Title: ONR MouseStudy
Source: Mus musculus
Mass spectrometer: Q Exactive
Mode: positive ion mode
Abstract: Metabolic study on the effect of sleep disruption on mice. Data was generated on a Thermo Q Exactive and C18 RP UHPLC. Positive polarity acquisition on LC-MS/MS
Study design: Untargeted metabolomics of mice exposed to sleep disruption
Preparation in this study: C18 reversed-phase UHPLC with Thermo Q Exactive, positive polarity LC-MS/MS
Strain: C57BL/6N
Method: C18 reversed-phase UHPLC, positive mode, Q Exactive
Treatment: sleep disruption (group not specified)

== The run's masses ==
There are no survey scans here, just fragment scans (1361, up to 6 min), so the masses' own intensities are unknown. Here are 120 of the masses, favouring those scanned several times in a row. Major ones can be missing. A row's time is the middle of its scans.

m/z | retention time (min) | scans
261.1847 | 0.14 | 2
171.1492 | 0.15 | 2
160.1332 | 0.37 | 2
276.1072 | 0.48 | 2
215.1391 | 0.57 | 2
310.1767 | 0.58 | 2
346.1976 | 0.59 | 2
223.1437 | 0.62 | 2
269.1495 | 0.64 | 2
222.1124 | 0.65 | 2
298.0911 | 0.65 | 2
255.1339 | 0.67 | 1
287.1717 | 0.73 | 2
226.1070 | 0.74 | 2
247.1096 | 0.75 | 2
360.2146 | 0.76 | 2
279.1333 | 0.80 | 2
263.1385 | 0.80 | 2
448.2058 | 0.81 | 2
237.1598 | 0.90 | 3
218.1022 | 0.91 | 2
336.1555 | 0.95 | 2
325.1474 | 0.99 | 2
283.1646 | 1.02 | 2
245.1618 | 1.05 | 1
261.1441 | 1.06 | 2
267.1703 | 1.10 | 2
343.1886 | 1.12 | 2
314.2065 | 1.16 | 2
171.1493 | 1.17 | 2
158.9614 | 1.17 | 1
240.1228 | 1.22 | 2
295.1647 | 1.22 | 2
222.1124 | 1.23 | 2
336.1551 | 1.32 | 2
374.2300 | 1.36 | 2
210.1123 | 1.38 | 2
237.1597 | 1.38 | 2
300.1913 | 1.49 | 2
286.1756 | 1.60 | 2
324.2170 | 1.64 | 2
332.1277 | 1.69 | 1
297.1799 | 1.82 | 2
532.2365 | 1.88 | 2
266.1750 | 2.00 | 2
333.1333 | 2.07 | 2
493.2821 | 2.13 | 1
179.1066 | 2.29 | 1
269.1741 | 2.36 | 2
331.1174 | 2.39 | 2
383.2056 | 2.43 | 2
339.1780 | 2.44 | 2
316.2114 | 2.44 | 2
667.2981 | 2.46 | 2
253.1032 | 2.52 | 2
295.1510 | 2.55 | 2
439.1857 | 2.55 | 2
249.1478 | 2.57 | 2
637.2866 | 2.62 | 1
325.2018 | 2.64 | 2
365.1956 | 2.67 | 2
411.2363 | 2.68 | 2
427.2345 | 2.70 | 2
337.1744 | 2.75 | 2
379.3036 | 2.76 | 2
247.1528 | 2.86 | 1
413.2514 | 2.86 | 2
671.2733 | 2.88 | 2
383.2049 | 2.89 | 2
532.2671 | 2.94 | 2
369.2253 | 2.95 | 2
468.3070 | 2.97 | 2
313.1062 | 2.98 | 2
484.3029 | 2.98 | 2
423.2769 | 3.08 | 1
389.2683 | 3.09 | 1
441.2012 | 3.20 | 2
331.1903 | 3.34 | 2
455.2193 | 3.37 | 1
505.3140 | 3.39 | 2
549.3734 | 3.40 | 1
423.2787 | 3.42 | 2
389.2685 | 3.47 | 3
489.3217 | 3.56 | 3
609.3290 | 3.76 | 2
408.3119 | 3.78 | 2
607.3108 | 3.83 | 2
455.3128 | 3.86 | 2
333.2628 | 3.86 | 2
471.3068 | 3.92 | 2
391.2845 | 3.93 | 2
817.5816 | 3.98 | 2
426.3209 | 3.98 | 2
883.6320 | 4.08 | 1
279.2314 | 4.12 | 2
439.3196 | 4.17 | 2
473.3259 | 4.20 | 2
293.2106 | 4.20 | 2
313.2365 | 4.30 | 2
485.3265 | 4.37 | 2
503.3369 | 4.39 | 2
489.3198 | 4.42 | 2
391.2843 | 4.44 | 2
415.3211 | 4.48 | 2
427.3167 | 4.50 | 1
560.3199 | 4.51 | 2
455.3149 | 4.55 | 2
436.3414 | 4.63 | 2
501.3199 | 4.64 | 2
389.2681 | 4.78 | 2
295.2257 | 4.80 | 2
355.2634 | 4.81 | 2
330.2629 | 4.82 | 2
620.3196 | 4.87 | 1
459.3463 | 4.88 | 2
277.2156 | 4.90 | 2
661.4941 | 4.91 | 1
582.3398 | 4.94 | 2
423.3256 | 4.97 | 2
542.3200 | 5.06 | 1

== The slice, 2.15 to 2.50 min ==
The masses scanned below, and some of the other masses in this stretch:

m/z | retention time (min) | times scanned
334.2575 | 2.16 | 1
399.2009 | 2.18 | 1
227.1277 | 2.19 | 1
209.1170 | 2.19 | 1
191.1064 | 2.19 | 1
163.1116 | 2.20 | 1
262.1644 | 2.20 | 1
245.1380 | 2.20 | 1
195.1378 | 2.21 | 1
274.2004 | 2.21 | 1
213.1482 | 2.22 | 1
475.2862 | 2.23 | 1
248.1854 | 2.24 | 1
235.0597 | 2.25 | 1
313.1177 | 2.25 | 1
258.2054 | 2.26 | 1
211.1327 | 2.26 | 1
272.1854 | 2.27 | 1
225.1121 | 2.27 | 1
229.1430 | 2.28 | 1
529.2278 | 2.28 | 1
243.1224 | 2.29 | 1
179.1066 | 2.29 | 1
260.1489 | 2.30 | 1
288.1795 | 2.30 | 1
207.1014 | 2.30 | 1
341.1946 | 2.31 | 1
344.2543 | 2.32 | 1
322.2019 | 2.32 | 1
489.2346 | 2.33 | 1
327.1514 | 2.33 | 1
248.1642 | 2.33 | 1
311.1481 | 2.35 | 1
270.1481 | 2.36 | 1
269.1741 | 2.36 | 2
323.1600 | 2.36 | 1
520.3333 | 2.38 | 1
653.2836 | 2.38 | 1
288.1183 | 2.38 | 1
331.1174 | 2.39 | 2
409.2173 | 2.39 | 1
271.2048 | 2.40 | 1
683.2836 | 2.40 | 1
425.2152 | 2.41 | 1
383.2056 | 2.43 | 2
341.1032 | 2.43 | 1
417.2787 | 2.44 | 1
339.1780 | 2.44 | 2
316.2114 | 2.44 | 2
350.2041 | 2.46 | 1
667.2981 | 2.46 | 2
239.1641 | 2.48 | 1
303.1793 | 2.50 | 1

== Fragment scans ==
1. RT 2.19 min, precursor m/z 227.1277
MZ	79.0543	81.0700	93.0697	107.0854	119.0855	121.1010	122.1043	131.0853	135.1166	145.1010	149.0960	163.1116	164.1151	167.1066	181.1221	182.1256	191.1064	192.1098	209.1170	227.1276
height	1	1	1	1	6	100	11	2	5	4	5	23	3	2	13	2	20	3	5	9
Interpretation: Ion formula C12H19O4+; adduct and structure open.
Annotated peaks:
  227.1276: C12H19O4+ precursor
  209.1170: C12H17O3+ (loss of H2O)
  191.1064: C12H15O2+ (loss of 2 H2O)
  181.1221: C11H17O2+ (loss of CH2O2)
  163.1116: C11H15O+ (loss of CH2O2 + H2O)
  149.0960: C10H13O+ (loss of C2H6O3)
  135.1166: C10H15+ (loss of C2H4O4)
  119.0855: C9H11+

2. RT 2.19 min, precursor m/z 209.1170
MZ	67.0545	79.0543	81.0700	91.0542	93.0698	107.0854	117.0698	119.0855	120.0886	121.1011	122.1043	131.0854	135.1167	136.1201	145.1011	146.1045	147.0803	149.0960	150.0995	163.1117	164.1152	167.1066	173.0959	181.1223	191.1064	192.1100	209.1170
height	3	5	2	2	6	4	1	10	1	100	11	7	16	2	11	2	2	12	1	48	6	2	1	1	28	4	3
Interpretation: Ion formula C12H17O3+; adduct and structure open.
Annotated peaks:
  209.1170: C12H17O3+ precursor
  191.1064: C12H15O2+ (loss of H2O)
  163.1117: C11H15O+ (loss of CH2O2)
  149.0960: C10H13O+ (loss of C2H4O2)
  145.1011: C11H13+ (loss of CH2O2 + H2O)
  135.1167: C10H15+ (loss of C2H2O3)
  131.0854: C10H11+ (loss of C2H6O3)
  119.0855: C9H11+ (loss of C3H6O3)
  93.0698: C7H9+
  79.0543: C6H7+

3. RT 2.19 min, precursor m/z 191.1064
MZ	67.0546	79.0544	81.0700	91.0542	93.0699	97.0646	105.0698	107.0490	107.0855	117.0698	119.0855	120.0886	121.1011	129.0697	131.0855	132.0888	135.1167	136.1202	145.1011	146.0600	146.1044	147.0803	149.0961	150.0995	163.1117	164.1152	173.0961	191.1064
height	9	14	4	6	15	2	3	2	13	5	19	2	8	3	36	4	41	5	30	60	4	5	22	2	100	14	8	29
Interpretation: Ion formula C12H15O2+; adduct and structure open.
Annotated peaks:
  191.1064: C12H15O2+ precursor
  173.0961: C12H13O+ (loss of H2O)
  163.1117: C11H15O+ (loss of CO)
  149.0961: C10H13O+ (loss of C2H2O)
  147.0803: C10H11O+ (loss of C2H4O)
  145.1011: C11H13+ (loss of CH2O2)
  135.1167: C10H15+ (loss of C2O2)
  131.0855: C10H11+ (loss of C2H4O2)
  119.0855: C9H11+ (loss of C3H4O2)
  117.0698: C9H9+ (loss of C3H6O2)
  107.0855: C8H11+ (loss of C4H4O2)
  93.0699: C7H9+ (loss of C5H6O2)
  91.0542: C7H7+
  81.0700: C6H9+
  79.0544: C6H7+
  67.0546: C5H7+

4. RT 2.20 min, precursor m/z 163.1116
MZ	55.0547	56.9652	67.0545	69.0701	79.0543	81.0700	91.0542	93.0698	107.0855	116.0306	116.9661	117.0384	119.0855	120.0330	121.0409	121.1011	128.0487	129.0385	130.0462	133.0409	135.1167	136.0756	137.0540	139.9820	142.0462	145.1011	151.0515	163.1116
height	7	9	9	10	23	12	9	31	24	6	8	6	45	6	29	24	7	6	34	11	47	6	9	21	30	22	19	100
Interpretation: Ion formula C11H15O+; adduct and structure open.
Annotated peaks:
  163.1116: C11H15O+ precursor
  145.1011: C11H13+ (loss of H2O)
  135.1167: C10H15+ (loss of CO)
  119.0855: C9H11+ (loss of C2H4O)
  107.0855: C8H11+ (loss of C3H4O)
  93.0698: C7H9+ (loss of C4H6O)
  91.0542: C7H7+ (loss of C4H8O)
  81.0700: C6H9+ (loss of C5H6O)
  79.0543: C6H7+ (loss of C5H8O)
  69.0701: C5H9+ (loss of C6H6O)
  67.0545: C5H7+ (loss of C6H8O)
  55.0547: C4H7+

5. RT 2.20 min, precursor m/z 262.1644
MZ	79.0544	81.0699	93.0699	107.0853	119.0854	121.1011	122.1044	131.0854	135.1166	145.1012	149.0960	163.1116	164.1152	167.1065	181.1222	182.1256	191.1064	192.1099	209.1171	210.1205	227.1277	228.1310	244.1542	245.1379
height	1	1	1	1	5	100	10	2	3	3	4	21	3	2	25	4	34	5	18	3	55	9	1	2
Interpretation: Ion formula C12H24NO5+; adduct and structure open.
Annotated peaks:
  227.1277: C12H19O4+ (loss of H2O + NH3)
  209.1171: C12H17O3+ (loss of 2 H2O + NH3)
  191.1064: C12H15O2+
  181.1222: C11H17O2+
  163.1116: C11H15O+
  119.0854: C9H11+

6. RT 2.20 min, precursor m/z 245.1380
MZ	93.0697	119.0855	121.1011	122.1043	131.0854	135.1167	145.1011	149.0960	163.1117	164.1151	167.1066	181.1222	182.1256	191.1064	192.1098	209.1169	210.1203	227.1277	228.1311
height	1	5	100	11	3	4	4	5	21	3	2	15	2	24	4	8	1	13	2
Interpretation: Likely formula C12H20O5 ([M+H]+, ion C12H21O5+).
Annotated peaks:
  227.1277: C12H19O4+ (loss of H2O)
  209.1169: C12H17O3+ (loss of 2 H2O)
  191.1064: C12H15O2+ (loss of 3 H2O)
  181.1222: C11H17O2+ (loss of CH2O2 + H2O)
  163.1117: C11H15O+
  149.0960: C10H13O+
  135.1167: C10H15+
  119.0855: C9H11+

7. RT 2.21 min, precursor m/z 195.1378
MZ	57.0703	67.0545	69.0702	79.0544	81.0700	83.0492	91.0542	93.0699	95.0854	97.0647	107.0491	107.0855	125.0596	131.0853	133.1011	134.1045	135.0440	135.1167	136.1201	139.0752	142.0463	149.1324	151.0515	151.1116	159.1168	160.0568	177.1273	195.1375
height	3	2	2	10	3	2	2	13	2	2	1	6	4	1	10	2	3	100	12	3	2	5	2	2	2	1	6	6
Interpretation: Ion formula C12H19O2+; adduct and structure open.
Annotated peaks:
  195.1375: C12H19O2+ precursor
  177.1273: C12H17O+ (loss of H2O)
  149.1324: C11H17+ (loss of CH2O2)
  135.1167: C10H15+ (loss of C2H4O2)
  125.0596: C7H9O2+ (loss of C5H10)
  107.0855: C8H11+ (loss of C4H8O2)
  93.0699: C7H9+
  79.0544: C6H7+

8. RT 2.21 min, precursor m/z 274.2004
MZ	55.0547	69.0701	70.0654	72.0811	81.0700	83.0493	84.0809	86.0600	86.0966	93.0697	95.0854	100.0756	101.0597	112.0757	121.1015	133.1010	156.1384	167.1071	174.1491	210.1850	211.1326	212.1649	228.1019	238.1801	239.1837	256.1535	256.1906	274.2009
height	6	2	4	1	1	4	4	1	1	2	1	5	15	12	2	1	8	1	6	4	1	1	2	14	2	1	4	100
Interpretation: Likely formula C14H27NO4 ([M+H]+, ion C14H28NO4+). Likely class: Fatty Acyls.
Structure candidates for C14H27NO4 [M+H]+, most likely first:
  0.16 O=C(O)CCCCCCCCNCCCCC(=O)O (in silico)
  0.84 not listed
Annotated peaks:
  274.2009: C14H28NO4+ precursor
  256.1906: C14H26NO3+ (loss of H2O)
  238.1801: C14H24NO2+ (loss of 2 H2O)
  212.1649: C12H22NO2+ (loss of C2H6O2)
  211.1326: C12H19O3+
  210.1850: C13H24NO+ (loss of CH2O2 + H2O)
  174.1491: C9H20NO2+
  156.1384: C9H18NO+
  112.0757: C6H10NO+
  101.0597: C5H9O2+
  100.0756: C5H10NO+
  95.0854: C7H11+
  93.0697: C7H9+
  86.0966: C5H12N+
  86.0600: C4H8NO+
  84.0809: C5H10N+
  83.0493: C5H7O+
  81.0700: C6H9+
  72.0811: C4H10N+
  70.0654: C4H8N+
  69.0701: C5H9+
  55.0547: C4H7+

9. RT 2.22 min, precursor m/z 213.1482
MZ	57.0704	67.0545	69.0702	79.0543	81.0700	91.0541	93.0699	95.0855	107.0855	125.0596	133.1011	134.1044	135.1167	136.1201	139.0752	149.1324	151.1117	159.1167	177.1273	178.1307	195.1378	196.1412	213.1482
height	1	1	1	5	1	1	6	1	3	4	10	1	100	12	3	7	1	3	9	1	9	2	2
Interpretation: Ion formula C12H21O3+; adduct and structure open.
Annotated peaks:
  213.1482: C12H21O3+ precursor
  195.1378: C12H19O2+ (loss of H2O)
  177.1273: C12H17O+ (loss of 2 H2O)
  149.1324: C11H17+ (loss of CH2O2 + H2O)
  135.1167: C10H15+ (loss of C2H6O3)
  125.0596: C7H9O2+ (loss of C5H12O)
  93.0699: C7H9+
  79.0543: C6H7+

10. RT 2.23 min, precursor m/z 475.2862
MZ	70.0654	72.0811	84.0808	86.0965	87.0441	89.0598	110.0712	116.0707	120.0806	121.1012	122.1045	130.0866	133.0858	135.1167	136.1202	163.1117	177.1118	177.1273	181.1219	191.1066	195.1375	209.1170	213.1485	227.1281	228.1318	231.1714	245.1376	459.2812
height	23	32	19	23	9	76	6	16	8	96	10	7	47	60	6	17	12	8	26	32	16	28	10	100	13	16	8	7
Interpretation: Low-mass fragments fit 135.1167 C10H15+, 130.0866 C6H12NO2+, 120.0806 C8H10N+, 116.0707 C5H10NO2+, 110.0712 C5H8N3+, 89.0598 C4H9O2+, 87.0441 C4H7O2+, 86.0965 C5H12N+, 84.0808 C5H10N+, 72.0811 C4H10N+, 70.0654 C4H8N+. Often a marker: 89.0598 (polyethylene glycol unit), 86.0965 (leucine or isoleucine immonium), 84.0808 (lysine or pipecolate immonium); isomers are possible.

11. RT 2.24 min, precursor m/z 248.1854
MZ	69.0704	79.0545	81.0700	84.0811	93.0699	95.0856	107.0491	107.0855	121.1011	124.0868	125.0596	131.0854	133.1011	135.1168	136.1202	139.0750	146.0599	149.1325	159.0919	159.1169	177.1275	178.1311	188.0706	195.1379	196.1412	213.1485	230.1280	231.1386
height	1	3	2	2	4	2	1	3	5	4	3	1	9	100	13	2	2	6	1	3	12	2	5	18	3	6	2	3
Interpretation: Likely formula C12H22O4 ([M+NH4]+, ion C12H26NO4+).
Annotated peaks:
  213.1485: C12H21O3+ (loss of H2O + NH3)
  195.1379: C12H19O2+ (loss of 2 H2O + NH3)
  177.1275: C12H17O+
  149.1325: C11H17+
  135.1168: C10H15+

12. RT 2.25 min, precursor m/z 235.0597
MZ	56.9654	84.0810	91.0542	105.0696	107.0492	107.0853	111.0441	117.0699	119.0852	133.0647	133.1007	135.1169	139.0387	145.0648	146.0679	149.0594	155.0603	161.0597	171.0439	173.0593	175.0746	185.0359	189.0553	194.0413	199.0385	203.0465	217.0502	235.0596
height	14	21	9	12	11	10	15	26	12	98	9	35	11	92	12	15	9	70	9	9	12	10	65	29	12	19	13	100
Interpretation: Level 4: C12H10O5 | [M+H]+.
Annotated peaks:
  235.0596: C12H11O5+ precursor
  217.0502: C12H9O4+ (loss of H2O)
  199.0385: C12H7O3+ (loss of 2 H2O)
  189.0553: C11H9O3+ (loss of CH2O2)
  173.0593: C11H9O2+ (loss of CH2O3)
  171.0439: C11H7O2+ (loss of CH2O2 + H2O)
  161.0597: C10H9O2+ (loss of C2H2O3)
  149.0594: C9H9O2+ (loss of C3H2O3)
  145.0648: C10H9O+ (loss of C2H2O4)
  139.0387: C7H7O3+ (loss of C5H4O2)
  133.0647: C9H9O+
  119.0852: C9H11+
  117.0699: C9H9+
  111.0441: C6H7O2+
  107.0492: C7H7O+
  105.0696: C8H9+
  91.0542: C7H7+

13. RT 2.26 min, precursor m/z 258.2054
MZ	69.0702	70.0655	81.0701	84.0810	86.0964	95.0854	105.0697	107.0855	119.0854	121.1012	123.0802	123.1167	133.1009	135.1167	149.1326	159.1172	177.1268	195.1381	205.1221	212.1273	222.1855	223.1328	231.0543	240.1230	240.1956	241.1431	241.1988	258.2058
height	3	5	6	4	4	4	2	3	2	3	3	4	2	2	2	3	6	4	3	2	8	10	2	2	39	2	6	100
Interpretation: Ion formula probably C14H28NO3+.
Annotated peaks:
  258.2058: C14H28NO3+ precursor
  240.1956: C14H26NO2+ (loss of H2O)
  222.1855: C14H24NO+ (loss of 2 H2O)
  195.1381: C12H19O2+
  177.1268: C12H17O+
  159.1172: C12H15+
  149.1326: C11H17+
  135.1167: C10H15+
  123.1167: C9H15+
  123.0802: C8H11O+
  119.0854: C9H11+
  107.0855: C8H11+
  105.0697: C8H9+
  95.0854: C7H11+
  86.0964: C5H12N+
  84.0810: C5H10N+
  81.0701: C6H9+
  70.0655: C4H8N+
  69.0702: C5H9+

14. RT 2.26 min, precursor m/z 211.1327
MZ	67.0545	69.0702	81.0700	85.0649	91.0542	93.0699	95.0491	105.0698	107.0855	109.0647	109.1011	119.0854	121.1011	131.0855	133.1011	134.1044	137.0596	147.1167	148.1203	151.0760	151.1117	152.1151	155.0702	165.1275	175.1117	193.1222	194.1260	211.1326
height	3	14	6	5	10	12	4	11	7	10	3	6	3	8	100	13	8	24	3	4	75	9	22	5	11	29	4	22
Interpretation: Jasmonic acid, C12H18O3, [M+H]+, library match (level 2). SMILES CCC=CCC1C(=O)CCC1CC(=O)O.
Annotated peaks:
  211.1326: C12H19O3+ precursor
  193.1222: C12H17O2+ (loss of H2O)
  175.1117: C12H15O+ (loss of 2 H2O)
  165.1275: C11H17O+ (loss of CH2O2)
  155.0702: C8H11O3+ (*CC1C(=O)CCC1CC(=O)O)
  151.1117: C10H15O+ (*C1CCC(=O)C1CC=CCC)
  151.0760: C9H11O2+ (loss of C3H8O)
  147.1167: C11H15+ (loss of CH2O2 + H2O)
  137.0596: C8H9O2+ (loss of C4H10O)
  131.0855: C10H11+
  119.0854: C9H11+ (loss of C3H8O3)
  109.1011: C8H13+
  109.0647: C7H9O+
  107.0855: C8H11+
  105.0698: C8H9+
  95.0491: C6H7O+
  93.0699: C7H9+
  91.0542: C7H7+
  85.0649: C5H9O+
  81.0700: C6H9+
  69.0702: C5H9+ (*CC=CCC)
  67.0545: C5H7+

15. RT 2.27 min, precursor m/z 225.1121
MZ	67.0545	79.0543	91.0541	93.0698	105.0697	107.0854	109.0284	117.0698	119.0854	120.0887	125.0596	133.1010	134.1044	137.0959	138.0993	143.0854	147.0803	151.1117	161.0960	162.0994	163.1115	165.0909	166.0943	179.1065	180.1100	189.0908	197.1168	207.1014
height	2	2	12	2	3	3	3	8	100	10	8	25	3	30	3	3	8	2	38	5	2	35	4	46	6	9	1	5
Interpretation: Ion formula C12H17O4+; adduct and structure open.
Annotated peaks:
  207.1014: C12H15O3+ (loss of H2O)
  189.0908: C12H13O2+ (loss of 2 H2O)
  179.1065: C11H15O2+ (loss of CH2O2)
  165.0909: C10H13O2+ (loss of C2H4O2)
  161.0960: C11H13O+ (loss of CH2O2 + H2O)
  147.0803: C10H11O+ (loss of C2H6O3)
  137.0959: C9H13O+ (loss of C3H4O3)
  125.0596: C7H9O2+
  119.0854: C9H11+
  117.0698: C9H9+
  91.0541: C7H7+

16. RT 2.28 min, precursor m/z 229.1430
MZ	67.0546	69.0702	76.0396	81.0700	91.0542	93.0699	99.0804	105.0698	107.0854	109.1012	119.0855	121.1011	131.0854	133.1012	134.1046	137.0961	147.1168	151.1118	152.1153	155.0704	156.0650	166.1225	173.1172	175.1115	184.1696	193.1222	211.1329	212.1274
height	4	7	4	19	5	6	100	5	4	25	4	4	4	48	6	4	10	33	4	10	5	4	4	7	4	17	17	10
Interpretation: Likely formula C12H20O4 ([M+H]+, ion C12H21O4+).
Annotated peaks:
  211.1329: C12H19O3+ (loss of H2O)
  193.1222: C12H17O2+ (loss of 2 H2O)
  175.1115: C12H15O+ (loss of 3 H2O)
  155.0704: C8H11O3+ (loss of C4H10O)
  151.1118: C10H15O+ (loss of C2H6O3)
  147.1168: C11H15+
  131.0854: C10H11+
  119.0855: C9H11+
  109.1012: C8H13+
  107.0854: C8H11+
  105.0698: C8H9+
  99.0804: C6H11O+
  93.0699: C7H9+
  91.0542: C7H7+
  81.0700: C6H9+
  69.0702: C5H9+
  67.0546: C5H7+

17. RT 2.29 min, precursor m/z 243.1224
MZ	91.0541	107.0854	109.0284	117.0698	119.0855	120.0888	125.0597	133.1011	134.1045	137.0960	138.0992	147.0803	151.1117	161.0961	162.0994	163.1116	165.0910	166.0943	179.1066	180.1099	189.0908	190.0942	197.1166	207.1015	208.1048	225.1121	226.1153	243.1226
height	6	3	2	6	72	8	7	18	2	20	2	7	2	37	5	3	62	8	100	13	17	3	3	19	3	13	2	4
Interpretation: Ion formula C12H19O5+; adduct and structure open.
Annotated peaks:
  243.1226: C12H19O5+ precursor
  225.1121: C12H17O4+ (loss of H2O)
  207.1015: C12H15O3+ (loss of 2 H2O)
  189.0908: C12H13O2+ (loss of 3 H2O)
  179.1066: C11H15O2+ (loss of CH2O2 + H2O)
  165.0910: C10H13O2+ (loss of C2H6O3)
  161.0961: C11H13O+
  147.0803: C10H11O+
  137.0960: C9H13O+
  125.0597: C7H9O2+
  119.0855: C9H11+
  117.0698: C9H9+
  91.0541: C7H7+

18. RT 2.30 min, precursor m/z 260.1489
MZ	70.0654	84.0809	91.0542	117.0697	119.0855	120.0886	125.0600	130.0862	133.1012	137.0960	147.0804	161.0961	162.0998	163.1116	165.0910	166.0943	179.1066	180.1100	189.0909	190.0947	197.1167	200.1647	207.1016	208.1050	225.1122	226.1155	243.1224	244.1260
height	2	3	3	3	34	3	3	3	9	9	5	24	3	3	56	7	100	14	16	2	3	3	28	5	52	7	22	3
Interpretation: Likely formula C12H18O5 ([M+NH4]+, ion C12H22NO5+).
Annotated peaks:
  243.1224: C12H19O5+ (loss of NH3)
  225.1122: C12H17O4+ (loss of H2O + NH3)
  207.1016: C12H15O3+ (loss of 2 H2O + NH3)
  189.0909: C12H13O2+
  179.1066: C11H15O2+
  165.0910: C10H13O2+
  161.0961: C11H13O+
  147.0804: C10H11O+
  137.0960: C9H13O+
  119.0855: C9H11+

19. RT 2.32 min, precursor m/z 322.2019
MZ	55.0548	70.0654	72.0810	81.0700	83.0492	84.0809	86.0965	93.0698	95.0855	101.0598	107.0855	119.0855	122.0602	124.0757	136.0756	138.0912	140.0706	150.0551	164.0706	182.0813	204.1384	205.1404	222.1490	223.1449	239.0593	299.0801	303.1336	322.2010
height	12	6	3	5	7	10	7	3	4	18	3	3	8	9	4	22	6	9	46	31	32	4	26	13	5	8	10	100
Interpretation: Ion formula C18H28NO4+; adduct and structure open.
Annotated peaks:
  322.2010: C18H28NO4+ precursor
  222.1490: C13H20NO2+
  204.1384: C13H18NO+
  182.0813: C9H12NO3+
  164.0706: C9H10NO2+
  150.0551: C8H8NO2+
  140.0706: C7H10NO2+
  138.0912: C8H12NO+
  136.0756: C8H10NO+
  124.0757: C7H10NO+
  122.0602: C7H8NO+
  119.0855: C9H11+
  107.0855: C8H11+
  101.0598: C5H9O2+
  95.0855: C7H11+
  93.0698: C7H9+
  86.0965: C5H12N+
  84.0809: C5H10N+
  83.0492: C5H7O+
  81.0700: C6H9+
  72.0810: C4H10N+
  70.0654: C4H8N+
  55.0548: C4H7+

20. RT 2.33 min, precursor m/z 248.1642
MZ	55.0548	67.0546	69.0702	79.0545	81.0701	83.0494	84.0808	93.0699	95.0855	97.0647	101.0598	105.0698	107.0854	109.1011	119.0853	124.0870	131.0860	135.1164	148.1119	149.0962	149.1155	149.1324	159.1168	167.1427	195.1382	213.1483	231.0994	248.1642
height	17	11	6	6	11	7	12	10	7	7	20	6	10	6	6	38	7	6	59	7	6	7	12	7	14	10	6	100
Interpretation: Ion formula C15H22NO2+; adduct and structure open.
Annotated peaks:
  248.1642: C15H22NO2+ precursor
  195.1382: C12H19O2+ (loss of C3H3N)
  167.1427: C11H19O+ (loss of C4H3NO)
  159.1168: C12H15+ (loss of C3H7NO2)
  149.1324: C11H17+ (loss of C4H5NO2)
  149.0962: C10H13O+ (loss of C5H9NO)
  148.1119: C10H14N+
  135.1164: C10H15+
  131.0860: C10H11+
  119.0853: C9H11+
  109.1011: C8H13+
  107.0854: C8H11+
  105.0698: C8H9+
  101.0598: C5H9O2+
  97.0647: C6H9O+
  95.0855: C7H11+
  93.0699: C7H9+
  84.0808: C5H10N+
  83.0494: C5H7O+
  81.0701: C6H9+
  79.0545: C6H7+
  69.0702: C5H9+
  67.0546: C5H7+
  55.0548: C4H7+

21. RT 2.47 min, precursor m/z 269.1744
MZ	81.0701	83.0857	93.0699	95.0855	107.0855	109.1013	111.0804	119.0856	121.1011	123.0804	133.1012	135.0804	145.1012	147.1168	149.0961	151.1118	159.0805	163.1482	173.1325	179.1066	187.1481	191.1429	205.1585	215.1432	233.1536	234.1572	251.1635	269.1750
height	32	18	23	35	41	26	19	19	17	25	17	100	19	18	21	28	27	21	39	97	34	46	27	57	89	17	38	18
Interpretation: Likely formula C15H24O4 ([M+H]+, ion C15H25O4+).
Structure candidates for C15H24O4 [M+H]+, most likely first:
  0.10 Deoxydihydro-artemisinin, CC1CCC2C(C)C(O)OC3OC4(C)CCC1C32O4
  0.03 CC1CCC2C(C)COC3OC4(C)CCC1C32OO4
  0.87 not listed
Annotated peaks:
  269.1750: C15H25O4+ precursor
  251.1635: C15H23O3+ (loss of H2O)
  233.1536: C15H21O2+ (loss of 2 H2O)
  215.1432: C15H19O+ (loss of 3 H2O)
  205.1585: C14H21O+ (loss of CH2O2 + H2O)
  191.1429: C13H19O+ (loss of C2H6O3)
  187.1481: C14H19+
  179.1066: C11H15O2+ (loss of C4H10O2)
  173.1325: C13H17+
  163.1482: C12H19+
  151.1118: C10H15O+
  149.0961: C10H13O+
  147.1168: C11H15+
  145.1012: C11H13+
  135.0804: C9H11O+
  123.0804: C8H11O+
  119.0856: C9H11+
  111.0804: C7H11O+
  109.1013: C8H13+
  107.0855: C8H11+
  95.0855: C7H11+
  93.0699: C7H9+
  83.0857: C6H11+
  81.0701: C6H9+

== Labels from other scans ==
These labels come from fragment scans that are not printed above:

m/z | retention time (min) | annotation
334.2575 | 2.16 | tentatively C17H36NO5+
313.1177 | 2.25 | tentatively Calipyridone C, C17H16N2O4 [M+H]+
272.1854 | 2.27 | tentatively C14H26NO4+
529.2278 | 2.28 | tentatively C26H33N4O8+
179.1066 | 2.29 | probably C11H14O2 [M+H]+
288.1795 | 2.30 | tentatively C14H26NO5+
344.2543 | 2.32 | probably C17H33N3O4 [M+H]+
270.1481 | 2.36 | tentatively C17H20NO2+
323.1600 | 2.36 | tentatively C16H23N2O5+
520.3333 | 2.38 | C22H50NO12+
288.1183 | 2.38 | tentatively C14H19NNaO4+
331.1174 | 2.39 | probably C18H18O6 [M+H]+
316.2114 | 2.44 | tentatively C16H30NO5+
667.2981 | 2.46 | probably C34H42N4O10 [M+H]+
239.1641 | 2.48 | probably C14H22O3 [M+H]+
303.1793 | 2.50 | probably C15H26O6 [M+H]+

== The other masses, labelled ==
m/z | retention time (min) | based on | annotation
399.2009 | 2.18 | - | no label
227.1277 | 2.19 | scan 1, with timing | probably [M+H-H2O]+ of the molecule that gives 245.1380 (C12H20O5)
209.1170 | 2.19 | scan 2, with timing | probably [M+H-2H2O]+ of the molecule that gives 245.1380 (C12H20O5)
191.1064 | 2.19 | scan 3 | C12H15O2+
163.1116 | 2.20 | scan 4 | C11H15O+
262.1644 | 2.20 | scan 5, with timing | probably [M+NH4]+ of the molecule that gives 245.1380 (C12H20O5)
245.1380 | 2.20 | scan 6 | probably C12H20O5 [M+H]+
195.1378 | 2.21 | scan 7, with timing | probably [M+H-2H2O]+ of the molecule that gives 248.1854 (C12H22O4)
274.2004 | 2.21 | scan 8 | probably C14H27NO4 [M+H]+
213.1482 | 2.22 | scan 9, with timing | probably [M+H-H2O]+ of the molecule that gives 248.1854 (C12H22O4)
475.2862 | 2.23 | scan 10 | no label
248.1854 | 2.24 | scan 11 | probably C12H22O4 [M+NH4]+
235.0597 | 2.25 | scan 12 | probably C12H10O5 [M+H]+
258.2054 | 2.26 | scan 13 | tentatively C14H28NO3+
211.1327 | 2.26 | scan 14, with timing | putatively Jasmonic acid, C12H18O3 [M+H]+, though it may just be [M+H-H2O]+ of the molecule that gives 229.1430 (C12H20O4)
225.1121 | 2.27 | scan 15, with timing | probably [M+H-H2O]+ of the molecule that gives 260.1489 (C12H18O5)
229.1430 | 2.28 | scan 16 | probably C12H20O4 [M+H]+
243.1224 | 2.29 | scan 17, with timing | probably [M+H]+ of the molecule that gives 260.1489 (C12H18O5)
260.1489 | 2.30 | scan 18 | probably C12H18O5 [M+NH4]+
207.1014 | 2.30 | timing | probably [M+H-2H2O]+ of the molecule that gives 260.1489 (C12H18O5)
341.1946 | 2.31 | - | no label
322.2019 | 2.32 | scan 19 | C18H28NO4+
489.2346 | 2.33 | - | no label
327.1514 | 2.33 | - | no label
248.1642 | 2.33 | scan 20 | C15H22NO2+
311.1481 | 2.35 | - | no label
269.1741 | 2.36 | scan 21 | probably C15H24O4 [M+H]+
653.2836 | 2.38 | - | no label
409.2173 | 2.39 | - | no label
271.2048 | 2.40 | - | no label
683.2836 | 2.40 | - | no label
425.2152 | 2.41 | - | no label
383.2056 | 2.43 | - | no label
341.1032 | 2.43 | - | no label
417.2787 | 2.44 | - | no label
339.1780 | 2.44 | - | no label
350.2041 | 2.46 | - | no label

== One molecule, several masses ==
- At 2.20 min, 4 masses probably come from one molecule, C12H20O5: 245.1380 [M+H]+, 262.1644 [M+NH4]+, 227.1277 [M+H-H2O]+ and 209.1170 [M+H-2H2O]+.
- At 2.24 min, 3 masses probably come from one molecule, C12H22O4: 248.1854 [M+NH4]+, 213.1482 [M+H-H2O]+ and 195.1378 [M+H-2H2O]+.
- At 2.30 min, 4 masses probably come from one molecule, C12H18O5: 260.1489 [M+NH4]+, 243.1224 [M+H]+, 225.1121 [M+H-H2O]+ and 207.1014 [M+H-2H2O]+.